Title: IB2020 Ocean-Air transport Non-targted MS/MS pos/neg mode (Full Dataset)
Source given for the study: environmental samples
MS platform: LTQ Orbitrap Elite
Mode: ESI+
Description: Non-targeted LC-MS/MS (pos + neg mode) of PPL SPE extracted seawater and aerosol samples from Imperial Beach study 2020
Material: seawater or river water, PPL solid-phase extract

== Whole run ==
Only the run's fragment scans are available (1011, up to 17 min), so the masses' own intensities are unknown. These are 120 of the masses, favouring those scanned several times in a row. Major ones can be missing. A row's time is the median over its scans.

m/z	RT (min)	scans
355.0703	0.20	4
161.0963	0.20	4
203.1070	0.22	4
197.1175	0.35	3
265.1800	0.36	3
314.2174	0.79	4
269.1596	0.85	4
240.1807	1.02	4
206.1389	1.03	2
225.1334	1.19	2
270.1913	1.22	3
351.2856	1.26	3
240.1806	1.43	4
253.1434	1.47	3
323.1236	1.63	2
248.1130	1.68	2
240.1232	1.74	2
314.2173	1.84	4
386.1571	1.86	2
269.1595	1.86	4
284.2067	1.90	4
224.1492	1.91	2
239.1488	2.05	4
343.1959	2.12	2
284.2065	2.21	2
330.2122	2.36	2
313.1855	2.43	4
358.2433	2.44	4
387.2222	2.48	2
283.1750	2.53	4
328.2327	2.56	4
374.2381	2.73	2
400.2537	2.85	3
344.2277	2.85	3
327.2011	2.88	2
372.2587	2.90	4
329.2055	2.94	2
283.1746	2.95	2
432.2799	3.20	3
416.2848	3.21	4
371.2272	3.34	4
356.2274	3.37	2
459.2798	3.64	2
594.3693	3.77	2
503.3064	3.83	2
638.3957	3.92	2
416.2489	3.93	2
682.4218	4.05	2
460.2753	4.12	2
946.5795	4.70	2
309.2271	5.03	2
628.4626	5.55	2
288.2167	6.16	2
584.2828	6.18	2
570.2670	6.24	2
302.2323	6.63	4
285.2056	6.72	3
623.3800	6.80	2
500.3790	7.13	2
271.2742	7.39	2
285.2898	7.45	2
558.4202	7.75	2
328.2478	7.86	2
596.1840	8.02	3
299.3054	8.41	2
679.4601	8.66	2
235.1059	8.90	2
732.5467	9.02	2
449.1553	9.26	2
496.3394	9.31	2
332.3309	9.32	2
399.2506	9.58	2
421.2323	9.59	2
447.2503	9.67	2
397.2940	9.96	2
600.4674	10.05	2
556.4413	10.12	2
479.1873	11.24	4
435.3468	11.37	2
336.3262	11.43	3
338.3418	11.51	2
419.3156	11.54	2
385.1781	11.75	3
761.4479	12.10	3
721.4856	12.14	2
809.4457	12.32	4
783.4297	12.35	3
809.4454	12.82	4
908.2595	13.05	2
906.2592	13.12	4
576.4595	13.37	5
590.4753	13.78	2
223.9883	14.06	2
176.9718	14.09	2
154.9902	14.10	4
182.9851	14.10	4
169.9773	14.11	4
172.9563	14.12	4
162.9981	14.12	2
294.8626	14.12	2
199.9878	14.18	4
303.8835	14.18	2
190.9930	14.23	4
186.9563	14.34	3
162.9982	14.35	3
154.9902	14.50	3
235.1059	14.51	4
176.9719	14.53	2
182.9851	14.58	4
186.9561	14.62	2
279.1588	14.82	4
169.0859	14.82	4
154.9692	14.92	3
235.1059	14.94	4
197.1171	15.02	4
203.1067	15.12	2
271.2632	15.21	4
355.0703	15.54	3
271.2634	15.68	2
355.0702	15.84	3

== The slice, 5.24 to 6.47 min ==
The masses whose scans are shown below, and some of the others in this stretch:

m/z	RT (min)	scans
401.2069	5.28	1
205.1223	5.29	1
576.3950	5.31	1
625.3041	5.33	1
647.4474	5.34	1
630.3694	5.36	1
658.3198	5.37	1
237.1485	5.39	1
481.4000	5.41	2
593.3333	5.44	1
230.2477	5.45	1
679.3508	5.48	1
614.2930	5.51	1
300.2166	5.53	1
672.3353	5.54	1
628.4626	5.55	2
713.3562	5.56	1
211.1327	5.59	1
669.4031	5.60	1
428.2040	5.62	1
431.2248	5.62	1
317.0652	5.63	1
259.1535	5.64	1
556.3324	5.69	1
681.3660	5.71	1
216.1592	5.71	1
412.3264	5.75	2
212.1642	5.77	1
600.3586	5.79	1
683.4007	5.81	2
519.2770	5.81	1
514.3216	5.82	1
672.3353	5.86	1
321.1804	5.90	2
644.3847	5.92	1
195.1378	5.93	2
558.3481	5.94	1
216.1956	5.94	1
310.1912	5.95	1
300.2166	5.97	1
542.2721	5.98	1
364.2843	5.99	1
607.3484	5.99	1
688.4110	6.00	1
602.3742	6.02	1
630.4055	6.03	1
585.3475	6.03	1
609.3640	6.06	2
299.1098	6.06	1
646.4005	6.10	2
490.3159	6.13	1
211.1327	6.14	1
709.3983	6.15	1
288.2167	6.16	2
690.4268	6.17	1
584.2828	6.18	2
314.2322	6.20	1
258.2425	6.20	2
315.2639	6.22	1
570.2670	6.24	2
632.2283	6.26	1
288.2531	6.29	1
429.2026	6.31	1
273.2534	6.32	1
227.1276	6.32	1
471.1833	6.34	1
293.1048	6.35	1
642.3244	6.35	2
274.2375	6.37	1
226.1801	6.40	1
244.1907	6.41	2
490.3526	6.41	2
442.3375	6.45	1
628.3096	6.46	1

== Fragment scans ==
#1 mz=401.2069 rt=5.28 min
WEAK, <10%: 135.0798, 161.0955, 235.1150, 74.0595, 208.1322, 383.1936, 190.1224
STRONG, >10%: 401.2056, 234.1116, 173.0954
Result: C22H29N2O5+; most likely C22H28N2O5 as [M+H]+. No structure assigned.
Structure candidates for C22H28N2O5 [M+H]+, most likely first: 20% CC(Cc1ccc(OCC2CNC(=O)O2)cc1)NCC(O)COc1ccccc1 (in silico); 80% none of these
Peaks: 74.0595 C3H8NO+; 135.0798 C9H11O+; 161.0955 C11H13O+; 173.0954 C12H13O+; 234.1116 C13H16NO3+ loss of C9H13NO2; 401.2056 precursor

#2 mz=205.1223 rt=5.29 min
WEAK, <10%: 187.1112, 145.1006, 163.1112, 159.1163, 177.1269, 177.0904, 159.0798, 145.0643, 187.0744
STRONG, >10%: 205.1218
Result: Composition C13H17O2+; not identified further.
Peaks: 145.0643 C10H9O+ loss of C3H8O; 145.1006 C11H13+ loss of C2H4O2; 159.0798 C11H11O+ loss of C2H6O; 159.1163 C12H15+ loss of CH2O2; 163.1112 C11H15O+ loss of C2H2O; 177.0904 C11H13O2+ loss of C2H4; 177.1269 C12H17O+ loss of CO; 187.1112 C13H15O+ loss of H2O; 205.1218 precursor

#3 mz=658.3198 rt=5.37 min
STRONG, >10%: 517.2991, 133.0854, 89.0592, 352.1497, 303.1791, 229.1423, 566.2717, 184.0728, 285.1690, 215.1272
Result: Mass differences fit C2H8NO4P to 517.2991. Low-mass fragments fit 133.0854 C6H13O3+, 89.0592 C4H9O2+. Commonly read as 133.0854 (polyethylene glycol unit), 89.0592 (polyethylene glycol unit), though other structures fit. Candidate ion formulas, none certain: C33H49NNaO11+ 0.20.

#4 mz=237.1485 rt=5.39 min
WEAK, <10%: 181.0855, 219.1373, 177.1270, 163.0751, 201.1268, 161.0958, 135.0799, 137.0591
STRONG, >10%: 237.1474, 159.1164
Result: Composition C14H21O3+; not identified further.
Peaks: 135.0799 C9H11O+ loss of C5H10O2; 137.0591 C8H9O2+ loss of C6H12O; 159.1164 C12H15+ loss of C2H6O3; 161.0958 C11H13O+ loss of C3H8O2; 163.0751 C10H11O2+ loss of C4H10O; 177.1270 C12H17O+ loss of C2H4O2; 181.0855 C10H13O3+ loss of C4H8; 201.1268 C14H17O+ loss of 2 H2O; 219.1373 C14H19O2+ loss of H2O; 237.1474 precursor

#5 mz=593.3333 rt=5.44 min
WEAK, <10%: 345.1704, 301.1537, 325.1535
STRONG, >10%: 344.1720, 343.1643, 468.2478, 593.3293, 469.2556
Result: C33H45N4O6+; most likely C33H44N4O6 as [M+H]+. No structure assigned. Likely class: Tetrapyrroles and derivatives.
Structure candidates for C33H44N4O6 [M+H]+, most likely first: 16% CCC1=C(C)C(Cc2[nH]c(C=C3N=C(CC4NC(=O)C(C)C4CC)C(C)=C3CCC(=O)O)c(CCC(=O)O)c2C)NC1=O (in silico); 84% none of these
Peaks: 343.1643 C19H23N2O4+; 344.1720 C19H24N2O4+•; 468.2478 C26H34N3O5+ loss of C7H11NO; 469.2556 C28H37O6+ loss of C5H8N4; 593.3293 precursor

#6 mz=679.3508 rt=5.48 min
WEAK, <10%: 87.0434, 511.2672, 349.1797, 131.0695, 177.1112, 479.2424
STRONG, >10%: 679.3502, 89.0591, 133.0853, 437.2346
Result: Tentative composition C32H55O15+.
Peaks: 87.0434 C4H7O2+; 89.0591 C4H9O2+; 131.0695 C6H11O3+; 133.0853 C6H13O3+; 177.1112 C8H17O4+; 349.1797 C23H25O3+; 437.2346 C20H37O10+; 679.3502 precursor

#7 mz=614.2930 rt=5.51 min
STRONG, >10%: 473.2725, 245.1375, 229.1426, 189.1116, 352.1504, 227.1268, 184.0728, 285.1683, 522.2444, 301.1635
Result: Tentative composition C26H49NO13P+.
Peaks: 184.0728 C5H15NO4P+; 189.1116 C9H17O4+; 227.1268 C12H19O4+; 229.1426 C12H21O4+; 245.1375 C12H21O5+; 285.1683 C15H25O5+; 301.1635 C15H25O6+; 352.1504 C14H27NO7P+; 473.2725 C24H41O9+ loss of C2H8NO4P; 522.2444 C23H41NO10P+ loss of C3H8O3

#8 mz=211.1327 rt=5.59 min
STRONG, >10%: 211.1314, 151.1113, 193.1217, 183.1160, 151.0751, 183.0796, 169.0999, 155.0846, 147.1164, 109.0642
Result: Composition C12H19O3+; not identified further.
Structure candidates for C12H18O3 [M+H]+, most likely first: 15% Jasmonic acid, CCC=CCC1C(=O)CCC1CC(=O)O; 3% CCCCC=CC1CC2OC(=O)CC2O1; 82% none of these
Peaks: 109.0642 C7H9O+ loss of C5H10O2; 147.1164 C11H15+ loss of CH2O2 + H2O; 151.0751 C9H11O2+ loss of C3H8O; 151.1113 C10H15O+ loss of C2H4O2; 193.1217 C12H17O2+ loss of H2O; 211.1314 precursor

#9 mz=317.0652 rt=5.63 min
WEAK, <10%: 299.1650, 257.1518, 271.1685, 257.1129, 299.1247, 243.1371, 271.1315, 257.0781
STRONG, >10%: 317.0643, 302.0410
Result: Composition C16H13O7+; not identified further. Likely class: Flavonoids.
Peaks: 302.0410 C15H10O7+•; 317.0643 precursor

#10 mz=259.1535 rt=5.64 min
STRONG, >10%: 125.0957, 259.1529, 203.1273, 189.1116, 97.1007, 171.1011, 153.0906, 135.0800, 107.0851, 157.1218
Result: C13H23O5+; most likely C13H22O5 as [M+H]+. No structure assigned.
Structure candidates for C13H22O5 [M+H]+, most likely first: 5% COC(=O)CCCCCCCC(=O)OCC1CO1 (in silico); 4% 9-[(3-methyloxiran-2-yl)methoxy]-9-oxononanoic acid, CC1OC1COC(=O)CCCCCCCC(=O)O; 3% 10-(oxiran-2-ylmethoxy)-10-oxodecanoic acid, O=C(O)CCCCCCCCC(=O)OCC1CO1; 88% none of these
Peaks: 97.1007 C7H13+ loss of C6H10O5; 107.0851 C8H11+ loss of C5H12O5; 125.0957 C8H13O+ loss of C5H10O4; 135.0800 C9H11O+; 153.0906 C9H13O2+ loss of C4H10O3; 157.1218 C9H17O2+ loss of C4H6O3; 171.1011 C9H15O3+ loss of C4H8O2; 189.1116 C9H17O4+ loss of C4H6O; 203.1273 C10H19O4+ loss of C3H4O; 259.1529 precursor

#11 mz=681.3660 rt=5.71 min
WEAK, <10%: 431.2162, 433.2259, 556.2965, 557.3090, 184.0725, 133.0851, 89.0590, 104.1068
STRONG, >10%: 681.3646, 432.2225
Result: Composition C30H58NaO15+; not identified further. This ion alone may not settle the call.

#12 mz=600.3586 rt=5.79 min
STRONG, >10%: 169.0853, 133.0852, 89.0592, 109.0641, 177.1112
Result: Tentative composition C27H54NO13+.
Peaks: 89.0592 C4H9O2+; 109.0641 C7H9O+; 133.0852 C6H13O3+; 169.0853 C9H13O3+; 177.1112 C8H17O4+

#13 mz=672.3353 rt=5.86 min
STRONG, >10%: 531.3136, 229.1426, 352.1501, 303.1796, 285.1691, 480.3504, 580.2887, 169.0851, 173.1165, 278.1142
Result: Tentative composition C29H55NO14P+.
Peaks: 169.0851 C9H13O3+; 173.1165 C9H17O3+; 229.1426 C12H21O4+; 278.1142 C11H21NO5P+; 285.1691 C15H25O5+; 303.1796 C15H27O6+; 352.1501 C14H27NO7P+; 480.3504 C24H50NO8+ loss of C5H5O6P; 531.3136 C27H47O10+ loss of C2H8NO4P

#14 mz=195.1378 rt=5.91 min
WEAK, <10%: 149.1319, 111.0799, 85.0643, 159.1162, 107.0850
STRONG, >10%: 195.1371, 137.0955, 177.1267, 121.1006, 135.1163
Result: Composition C12H19O2+; not identified further.
Peaks: 111.0799 C7H11O+ loss of C5H8O; 121.1006 C9H13+ loss of C3H6O2; 135.1163 C10H15+ loss of C2H4O2; 137.0955 C9H13O+ loss of C3H6O; 149.1319 C11H17+ loss of CH2O2; 177.1267 C12H17O+ loss of H2O; 195.1371 precursor

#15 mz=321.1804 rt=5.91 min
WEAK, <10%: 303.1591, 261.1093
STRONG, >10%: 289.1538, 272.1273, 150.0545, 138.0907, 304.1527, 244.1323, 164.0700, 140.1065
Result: Composition C17H25N2O4+; not identified further.
Peaks: 138.0907 C8H12NO+ loss of C9H13NO3; 140.1065 C8H14NO+ loss of C9H11NO3; 150.0545 C8H8NO2+ loss of C9H17NO2; 164.0700 C9H10NO2+ loss of C8H15NO2; 244.1323 C15H18NO2+ loss of C2H7NO2; 272.1273 C16H18NO3+; 289.1538 C16H21N2O3+ loss of CH4O; 304.1527 C17H22NO4+ loss of NH3

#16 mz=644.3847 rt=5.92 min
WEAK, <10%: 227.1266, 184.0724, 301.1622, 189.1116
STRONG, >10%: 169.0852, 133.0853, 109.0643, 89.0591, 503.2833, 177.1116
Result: Tentative composition C29H58NO14+.
Peaks: 89.0591 C4H9O2+; 109.0643 C7H9O+; 133.0853 C6H13O3+; 169.0852 C9H13O3+; 177.1116 C8H17O4+; 189.1116 C9H17O4+; 227.1266 C12H19O4+; 301.1622 C15H25O6+

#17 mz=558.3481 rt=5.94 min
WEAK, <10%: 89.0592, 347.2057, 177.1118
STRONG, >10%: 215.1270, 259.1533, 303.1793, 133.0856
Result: C25H52NO12+; most likely C25H48O12 as [M+NH4]+. No structure assigned.
Structure candidates for C25H48O12 [M+NH4]+, most likely first: 13% O=C(O)CCCCCCCC(=O)OCCOCCOCCOCCOCCOCCOCCOCCO (in silico); 9% O=C(CCCCCCCC(=O)OCCOCCOCCOCCO)OCCOCCOCCOCCO (in silico); 78% none of these
Peaks: 89.0592 C4H9O2+; 133.0856 C6H13O3+; 215.1270 C11H19O4+; 259.1533 C13H23O5+; 303.1793 C15H27O6+

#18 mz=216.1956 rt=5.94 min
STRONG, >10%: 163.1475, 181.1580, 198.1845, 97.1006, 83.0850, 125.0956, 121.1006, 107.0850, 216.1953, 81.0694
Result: Composition C12H26NO2+; not identified further.
Peaks: 81.0694 C6H9+; 83.0850 C6H11+ loss of C6H15NO2; 97.1006 C7H13+ loss of C5H13NO2; 107.0850 C8H11+; 121.1006 C9H13+; 163.1475 C12H19+ loss of 2 H2O + NH3; 181.1580 C12H21O+ loss of H2O + NH3; 198.1845 C12H24NO+ loss of H2O; 216.1953 precursor

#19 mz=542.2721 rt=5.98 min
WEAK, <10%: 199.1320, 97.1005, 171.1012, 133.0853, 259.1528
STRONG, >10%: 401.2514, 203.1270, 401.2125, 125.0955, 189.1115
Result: Tentative composition C23H45NO11P+.
Peaks: 97.1005 C7H13+; 125.0955 C8H13O+; 133.0853 C6H13O3+; 171.1012 C9H15O3+; 189.1115 C9H17O4+; 199.1320 C11H19O3+; 203.1270 C10H19O4+; 259.1528 C13H23O5+; 401.2514 C21H37O7+ loss of C2H8NO4P

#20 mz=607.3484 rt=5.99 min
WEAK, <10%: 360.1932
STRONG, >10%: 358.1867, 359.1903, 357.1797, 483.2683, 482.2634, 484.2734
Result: Tentative composition C34H47N4O6+.
Structure candidates for C34H46N4O6 [M+H]+, most likely first: 14% CCC1=C(C)C(Cc2[nH]c(C=C3N=C(CC4NC(=O)C(C)C4CC)C(C)=C3CCC(=O)O)c(CCC(=O)OC)c2C)NC1=O (in silico); 3% CCC1=C(C)C(Cc2[nH]c(C=C3N=C(CC4NC(=O)C(C)C4CC)C(C)=C3CCC(=O)OC)c(CCC(=O)O)c2C)NC1=O (in silico); 83% none of these
Peaks: 357.1797 C20H25N2O4+; 358.1867 C20H26N2O4+•; 359.1903 C15H27N4O6+; 482.2634 C27H36N3O5+ loss of C7H11NO

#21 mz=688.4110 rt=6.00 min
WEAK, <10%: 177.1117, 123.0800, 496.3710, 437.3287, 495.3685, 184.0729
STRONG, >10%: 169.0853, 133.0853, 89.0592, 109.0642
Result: Low-mass fragments fit 133.0853 C6H13O3+, 109.0642 C7H9O+, 89.0592 C4H9O2+. Commonly read as 133.0853 (polyethylene glycol unit), 89.0592 (polyethylene glycol unit), though other structures fit.

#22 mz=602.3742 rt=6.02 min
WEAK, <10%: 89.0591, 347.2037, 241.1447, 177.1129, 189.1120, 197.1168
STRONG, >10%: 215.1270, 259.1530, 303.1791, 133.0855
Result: C27H56NO13+; most likely C27H52O13 as [M+NH4]+. No structure assigned.
Structure candidates for C27H52O13 [M+NH4]+, most likely first: 15% O=C(O)CCCCCCCC(=O)OCCOCCOCCOCCOCCOCCOCCOCCOCCO (in silico); 7% O=C(CCCCCCCC(=O)OCCOCCOCCOCCOCCO)OCCOCCOCCOCCO (in silico); 78% none of these
Peaks: 89.0591 C4H9O2+; 133.0855 C6H13O3+; 215.1270 C11H19O4+; 259.1530 C13H23O5+; 303.1791 C15H27O6+

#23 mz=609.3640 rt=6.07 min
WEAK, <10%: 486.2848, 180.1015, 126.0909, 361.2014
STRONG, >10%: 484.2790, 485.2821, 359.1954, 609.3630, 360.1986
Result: Tentative composition C34H49N4O6+. Likely class: Tetrapyrroles and derivatives.
Peaks: 359.1954 C20H27N2O4+; 484.2790 C27H38N3O5+ loss of C7H11NO; 609.3630 precursor

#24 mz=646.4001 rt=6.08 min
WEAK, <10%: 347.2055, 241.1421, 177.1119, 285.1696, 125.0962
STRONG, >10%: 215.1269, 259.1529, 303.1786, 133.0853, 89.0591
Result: C29H60NO14+; most likely C29H56O14 as [M+NH4]+. No structure assigned.
Structure candidates for C29H56O14 [M+NH4]+, most likely first: 16% O=C(O)CCCCCCCC(=O)OCCOCCOCCOCCOCCOCCOCCOCCOCCOCCO (in silico); 84% none of these
Peaks: 89.0591 C4H9O2+; 133.0853 C6H13O3+; 215.1269 C11H19O4+; 241.1421 C13H21O4+; 259.1529 C13H23O5+; 303.1786 C15H27O6+; 347.2055 C17H31O7+

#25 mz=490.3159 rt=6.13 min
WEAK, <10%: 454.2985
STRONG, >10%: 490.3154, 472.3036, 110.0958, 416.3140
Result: Composition C28H44NO6+; not identified further.
Structure candidates for C28H43NO6 [M+H]+, most likely first: 18% Borrelidin, CC1CC(C)CC(C)C(O)C(C#N)=CC=CCC(C2CCCC2C(=O)O)OC(=O)CC(O)C(C)C1; 82% none of these
Peaks: 110.0958 C7H12N+; 416.3140 C26H42NO3+ loss of C2H2O3; 472.3036 C28H42NO5+ loss of H2O; 490.3154 precursor

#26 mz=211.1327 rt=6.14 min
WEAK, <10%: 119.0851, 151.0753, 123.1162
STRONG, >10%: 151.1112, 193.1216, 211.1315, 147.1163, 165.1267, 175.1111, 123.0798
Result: C12H19O3+; most likely C12H18O3 as [M+H]+. No structure assigned.
Peaks: 119.0851 C9H11+ loss of C3H8O3; 123.0798 C8H11O+ loss of C4H8O2; 123.1162 C9H15+ loss of C3H4O3; 147.1163 C11H15+ loss of CH2O2 + H2O; 151.0753 C9H11O2+ loss of C3H8O; 151.1112 C10H15O+ loss of C2H4O2; 165.1267 C11H17O+ loss of CH2O2; 175.1111 C12H15O+ loss of 2 H2O; 193.1216 C12H17O2+ loss of H2O; 211.1315 precursor

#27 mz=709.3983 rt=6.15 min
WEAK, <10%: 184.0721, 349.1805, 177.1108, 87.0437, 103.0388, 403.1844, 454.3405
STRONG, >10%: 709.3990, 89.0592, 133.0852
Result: Low-mass fragments fit 133.0852 C6H13O3+, 103.0388 C4H7O3+, 89.0592 C4H9O2+, 87.0437 C4H7O2+. Commonly read as 133.0852 (polyethylene glycol unit), 89.0592 (polyethylene glycol unit), though other structures fit.

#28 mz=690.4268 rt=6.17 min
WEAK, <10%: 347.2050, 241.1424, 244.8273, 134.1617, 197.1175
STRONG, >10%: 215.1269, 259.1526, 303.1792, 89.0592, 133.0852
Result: C31H64NO15+; most likely C31H60O15 as [M+NH4]+. No structure assigned.
Structure candidates for C31H60O15 [M+NH4]+, most likely first: 20% O=C(O)CCCCCCCC(=O)OCCOCCOCCOCCOCCOCCOCCOCCOCCOCCOCCO (in silico); 80% none of these
Peaks: 89.0592 C4H9O2+; 133.0852 C6H13O3+; 215.1269 C11H19O4+; 259.1526 C13H23O5+; 303.1792 C15H27O6+; 347.2050 C17H31O7+

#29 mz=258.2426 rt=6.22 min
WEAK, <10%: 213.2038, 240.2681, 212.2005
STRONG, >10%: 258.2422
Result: Tentative composition C15H32NO2+. A better scan would help confirm this.

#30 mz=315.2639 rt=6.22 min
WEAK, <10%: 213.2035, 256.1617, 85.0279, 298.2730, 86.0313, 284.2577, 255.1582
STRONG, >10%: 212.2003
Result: Tentative composition C17H35N2O3+.
Structure candidates, most likely first: 12% carboxymethyl-[3-(decanoylamino)propyl]-dimethylazanium, CCCCCCCCCC(=O)NCCC[N+](C)(C)CC(=O)O as [M]+; 5% 2-[3-(decanoylamino)propyl-dimethylazaniumyl]acetate, CCCCCCCCCC(=O)NCCC[N+](C)(C)CC(=O)[O-] as [M+H]+; 83% none of these
Peaks: 85.0279 C4H5O2+; 212.2003 C13H26NO+ loss of C4H9NO2

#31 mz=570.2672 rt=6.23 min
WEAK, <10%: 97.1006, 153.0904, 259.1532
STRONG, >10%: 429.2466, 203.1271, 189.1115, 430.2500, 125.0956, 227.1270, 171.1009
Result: Mass differences fit C2H8NO4P to 429.2466. Low-mass fragments fit 171.1009 C9H15O3+, 125.0956 C8H13O+, 97.1006 C7H13+.

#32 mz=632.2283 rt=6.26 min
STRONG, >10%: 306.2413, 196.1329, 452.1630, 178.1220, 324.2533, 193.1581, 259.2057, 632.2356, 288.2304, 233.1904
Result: Mass differences fit C6H12O6 to 452.1630.

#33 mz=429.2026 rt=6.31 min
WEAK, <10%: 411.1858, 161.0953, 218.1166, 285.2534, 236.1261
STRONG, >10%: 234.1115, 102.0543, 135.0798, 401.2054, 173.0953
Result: C23H29N2O6+; most likely C23H28N2O6 as [M+H]+. No structure assigned.
Structure candidates for C23H28N2O6 [M+H]+, most likely first: 15% CC(C)(c1ccc(OCC(O)CNC=O)cc1)c1ccc(OCC2CNC(=O)O2)cc1 (in silico); 85% none of these
Peaks: 102.0543 C4H8NO2+; 135.0798 C9H11O+; 173.0953 C12H13O+; 234.1115 C13H16NO3+ loss of C10H13NO3; 401.2054 C22H29N2O5+ loss of CO

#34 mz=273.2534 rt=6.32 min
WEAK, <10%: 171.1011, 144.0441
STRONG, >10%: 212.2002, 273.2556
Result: Tentative composition C15H33N2O2+.
Peaks: 212.2002 C13H26NO+ loss of C2H7NO; 273.2556 precursor

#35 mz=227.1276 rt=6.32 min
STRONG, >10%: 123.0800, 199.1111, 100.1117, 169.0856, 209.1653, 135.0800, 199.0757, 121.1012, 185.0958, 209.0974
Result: Tentative composition C12H19O4+.

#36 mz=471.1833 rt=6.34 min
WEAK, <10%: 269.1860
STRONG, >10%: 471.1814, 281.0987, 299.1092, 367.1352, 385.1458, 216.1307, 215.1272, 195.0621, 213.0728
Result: Likely CC(O)CC(=O)OC(C)CC(=O)OC(C)CC(=O)OC(C)CC(=O)OC(C)CC(=O)O (C20H32O11, [M+Na]+). Likely class: Carboxylic acids and derivatives.
Structure candidates for C20H32O11 [M+Na]+, most likely first: 76% CC(O)CC(=O)OC(C)CC(=O)OC(C)CC(=O)OC(C)CC(=O)OC(C)CC(=O)O; 24% none of these
Peaks: 195.0621 C8H12NaO4+; 213.0728 C8H14NaO5+; 215.1272 C11H19O4+; 269.1860 C17H26NaO+; 281.0987 C12H18NaO6+ loss of C8H14O5; 299.1092 C12H20NaO7+ loss of C8H12O4; 367.1352 C16H24NaO8+ loss of C4H8O3; 385.1458 C16H26NaO9+ loss of C4H6O2; 471.1814 precursor

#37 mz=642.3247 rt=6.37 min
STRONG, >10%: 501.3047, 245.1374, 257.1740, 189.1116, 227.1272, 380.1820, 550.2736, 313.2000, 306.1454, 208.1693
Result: Mass differences fit C2H8NO4P to 501.3047. Candidate ion formulas, none certain: C33H49NNaO10+ 0.24.

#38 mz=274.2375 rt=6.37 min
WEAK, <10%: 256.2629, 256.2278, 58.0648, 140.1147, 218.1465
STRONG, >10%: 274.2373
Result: Tentative composition C15H32NO3+.

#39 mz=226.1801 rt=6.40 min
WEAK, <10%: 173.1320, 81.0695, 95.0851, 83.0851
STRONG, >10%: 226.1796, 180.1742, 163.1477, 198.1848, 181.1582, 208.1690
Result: Composition C13H24NO2+; not identified further.
Peaks: 81.0695 C6H9+ loss of C7H15NO2; 83.0851 C6H11+ loss of C7H13NO2; 95.0851 C7H11+ loss of C6H13NO2; 163.1477 C12H19+ loss of CH5NO2; 173.1320 C13H17+ loss of 2 H2O + NH3; 180.1742 C12H22N+ loss of CH2O2; 181.1582 C12H21O+ loss of CH3NO; 198.1848 C12H24NO+ loss of CO; 208.1690 C13H22NO+ loss of H2O; 226.1796 precursor

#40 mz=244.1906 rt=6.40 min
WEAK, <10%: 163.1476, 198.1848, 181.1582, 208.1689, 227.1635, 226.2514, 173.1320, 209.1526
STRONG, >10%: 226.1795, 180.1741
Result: C13H26NO3+; most likely C13H25NO3 as [M+H]+. No structure assigned.
Structure candidates for C13H25NO3 [M+H]+, most likely first: 21% 13-amino-13-oxotridecanoic acid, NC(=O)CCCCCCCCCCCC(=O)O (in silico); 79% none of these
Peaks: 163.1476 C12H19+; 180.1741 C12H22N+ loss of CH2O2 + H2O; 181.1582 C12H21O+ loss of CH5NO2; 198.1848 C12H24NO+ loss of CH2O2; 208.1689 C13H22NO+ loss of 2 H2O; 226.1795 C13H24NO2+ loss of H2O

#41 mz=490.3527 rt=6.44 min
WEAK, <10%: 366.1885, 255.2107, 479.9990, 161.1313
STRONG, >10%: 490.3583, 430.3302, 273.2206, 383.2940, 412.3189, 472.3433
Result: Mass differences fit C2H4O2 to 430.3302. Candidate ion formulas, none certain: C29H48NO5+ 0.95. If C29H48NO5+: assigned ions: 430.3302 C27H44NO3+, 412.3189 C27H42NO2+, 383.2940 C26H39O2+, 273.2206 C19H29O+, 255.2107 C19H27+.

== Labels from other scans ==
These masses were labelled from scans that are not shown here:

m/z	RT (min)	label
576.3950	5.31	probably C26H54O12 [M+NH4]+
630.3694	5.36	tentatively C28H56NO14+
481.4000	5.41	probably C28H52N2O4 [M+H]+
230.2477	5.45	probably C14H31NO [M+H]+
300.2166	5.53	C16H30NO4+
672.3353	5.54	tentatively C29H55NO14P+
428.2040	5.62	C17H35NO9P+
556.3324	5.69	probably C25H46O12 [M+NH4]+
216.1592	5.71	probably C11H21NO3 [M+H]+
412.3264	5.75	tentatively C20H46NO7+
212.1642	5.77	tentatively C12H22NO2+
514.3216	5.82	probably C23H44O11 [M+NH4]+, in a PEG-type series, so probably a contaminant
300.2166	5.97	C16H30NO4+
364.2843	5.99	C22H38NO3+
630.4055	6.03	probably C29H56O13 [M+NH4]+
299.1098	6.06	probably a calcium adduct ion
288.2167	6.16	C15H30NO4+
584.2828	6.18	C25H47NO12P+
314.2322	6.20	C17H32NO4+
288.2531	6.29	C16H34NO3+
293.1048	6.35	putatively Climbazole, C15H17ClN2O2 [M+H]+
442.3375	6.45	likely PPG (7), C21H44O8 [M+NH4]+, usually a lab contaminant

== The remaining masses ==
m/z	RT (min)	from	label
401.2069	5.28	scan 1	probably C22H28N2O5 [M+H]+
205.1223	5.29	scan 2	C13H17O2+
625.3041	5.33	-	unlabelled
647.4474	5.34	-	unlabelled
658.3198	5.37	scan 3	unlabelled
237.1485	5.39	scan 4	C14H21O3+
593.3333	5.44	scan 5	probably C33H44N4O6 [M+H]+
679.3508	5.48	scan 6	tentatively C32H55O15+
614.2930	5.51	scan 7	tentatively C26H49NO13P+
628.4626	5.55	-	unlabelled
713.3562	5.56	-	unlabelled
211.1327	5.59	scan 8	C12H19O3+
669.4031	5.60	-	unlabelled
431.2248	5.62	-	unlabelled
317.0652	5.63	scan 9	C16H13O7+
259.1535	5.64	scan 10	probably C13H22O5 [M+H]+
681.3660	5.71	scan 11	probably C30H58NaO15+
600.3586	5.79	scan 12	tentatively C27H54NO13+
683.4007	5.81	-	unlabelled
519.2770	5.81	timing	probably [M+Na]+ of the molecule that gives 514.3216 (C23H44O11), in a PEG-type series, so probably a contaminant
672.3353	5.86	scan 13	tentatively C29H55NO14P+
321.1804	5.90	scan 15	C17H25N2O4+
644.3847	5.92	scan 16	tentatively C29H58NO14+
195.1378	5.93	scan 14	C12H19O2+
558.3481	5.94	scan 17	probably C25H48O12 [M+NH4]+, in a PEG-type series, so probably a contaminant
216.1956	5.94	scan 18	C12H26NO2+
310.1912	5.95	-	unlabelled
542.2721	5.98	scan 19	tentatively C23H45NO11P+
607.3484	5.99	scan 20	tentatively C34H47N4O6+
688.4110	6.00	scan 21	unlabelled
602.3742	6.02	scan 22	probably C27H52O13 [M+NH4]+, in a PEG-type series, so probably a contaminant
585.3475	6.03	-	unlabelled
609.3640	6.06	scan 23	tentatively C34H49N4O6+
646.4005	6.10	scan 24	probably C29H56O14 [M+NH4]+, in a PEG-type series, so probably a contaminant
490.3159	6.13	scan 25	C28H44NO6+
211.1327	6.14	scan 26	probably C12H18O3 [M+H]+
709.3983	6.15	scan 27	unlabelled
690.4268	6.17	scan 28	probably C31H60O15 [M+NH4]+, in a PEG-type series, so probably a contaminant
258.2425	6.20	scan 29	tentatively C15H32NO2+
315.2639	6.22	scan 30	tentatively C17H35N2O3+
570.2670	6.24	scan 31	unlabelled
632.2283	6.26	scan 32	unlabelled
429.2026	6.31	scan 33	probably C23H28N2O6 [M+H]+
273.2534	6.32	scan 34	tentatively C15H33N2O2+
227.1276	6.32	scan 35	tentatively C12H19O4+
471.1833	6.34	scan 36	likely CC(O)CC(=O)OC(C)CC(=O)OC(C)CC(=O)OC(C)CC(=O)OC(C)CC(=O)O, C20H32O11 [M+Na]+
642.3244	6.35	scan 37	unlabelled
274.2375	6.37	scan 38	tentatively C15H32NO3+
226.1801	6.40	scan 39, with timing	probably [M+H-H2O]+ of the molecule that gives 244.1907 (C13H25NO3)
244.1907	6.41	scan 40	probably C13H25NO3 [M+H]+
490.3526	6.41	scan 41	unlabelled
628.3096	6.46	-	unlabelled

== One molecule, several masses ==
- At 5.82 min, 2 masses probably come from one molecule, C23H44O11, in a PEG-type series, so probably a contaminant: 514.3216 [M+NH4]+ and 519.2770 [M+Na]+.
- At 6.41 min, 2 masses probably come from one molecule, C13H25NO3: 244.1907 [M+H]+ and 226.1801 [M+H-H2O]+.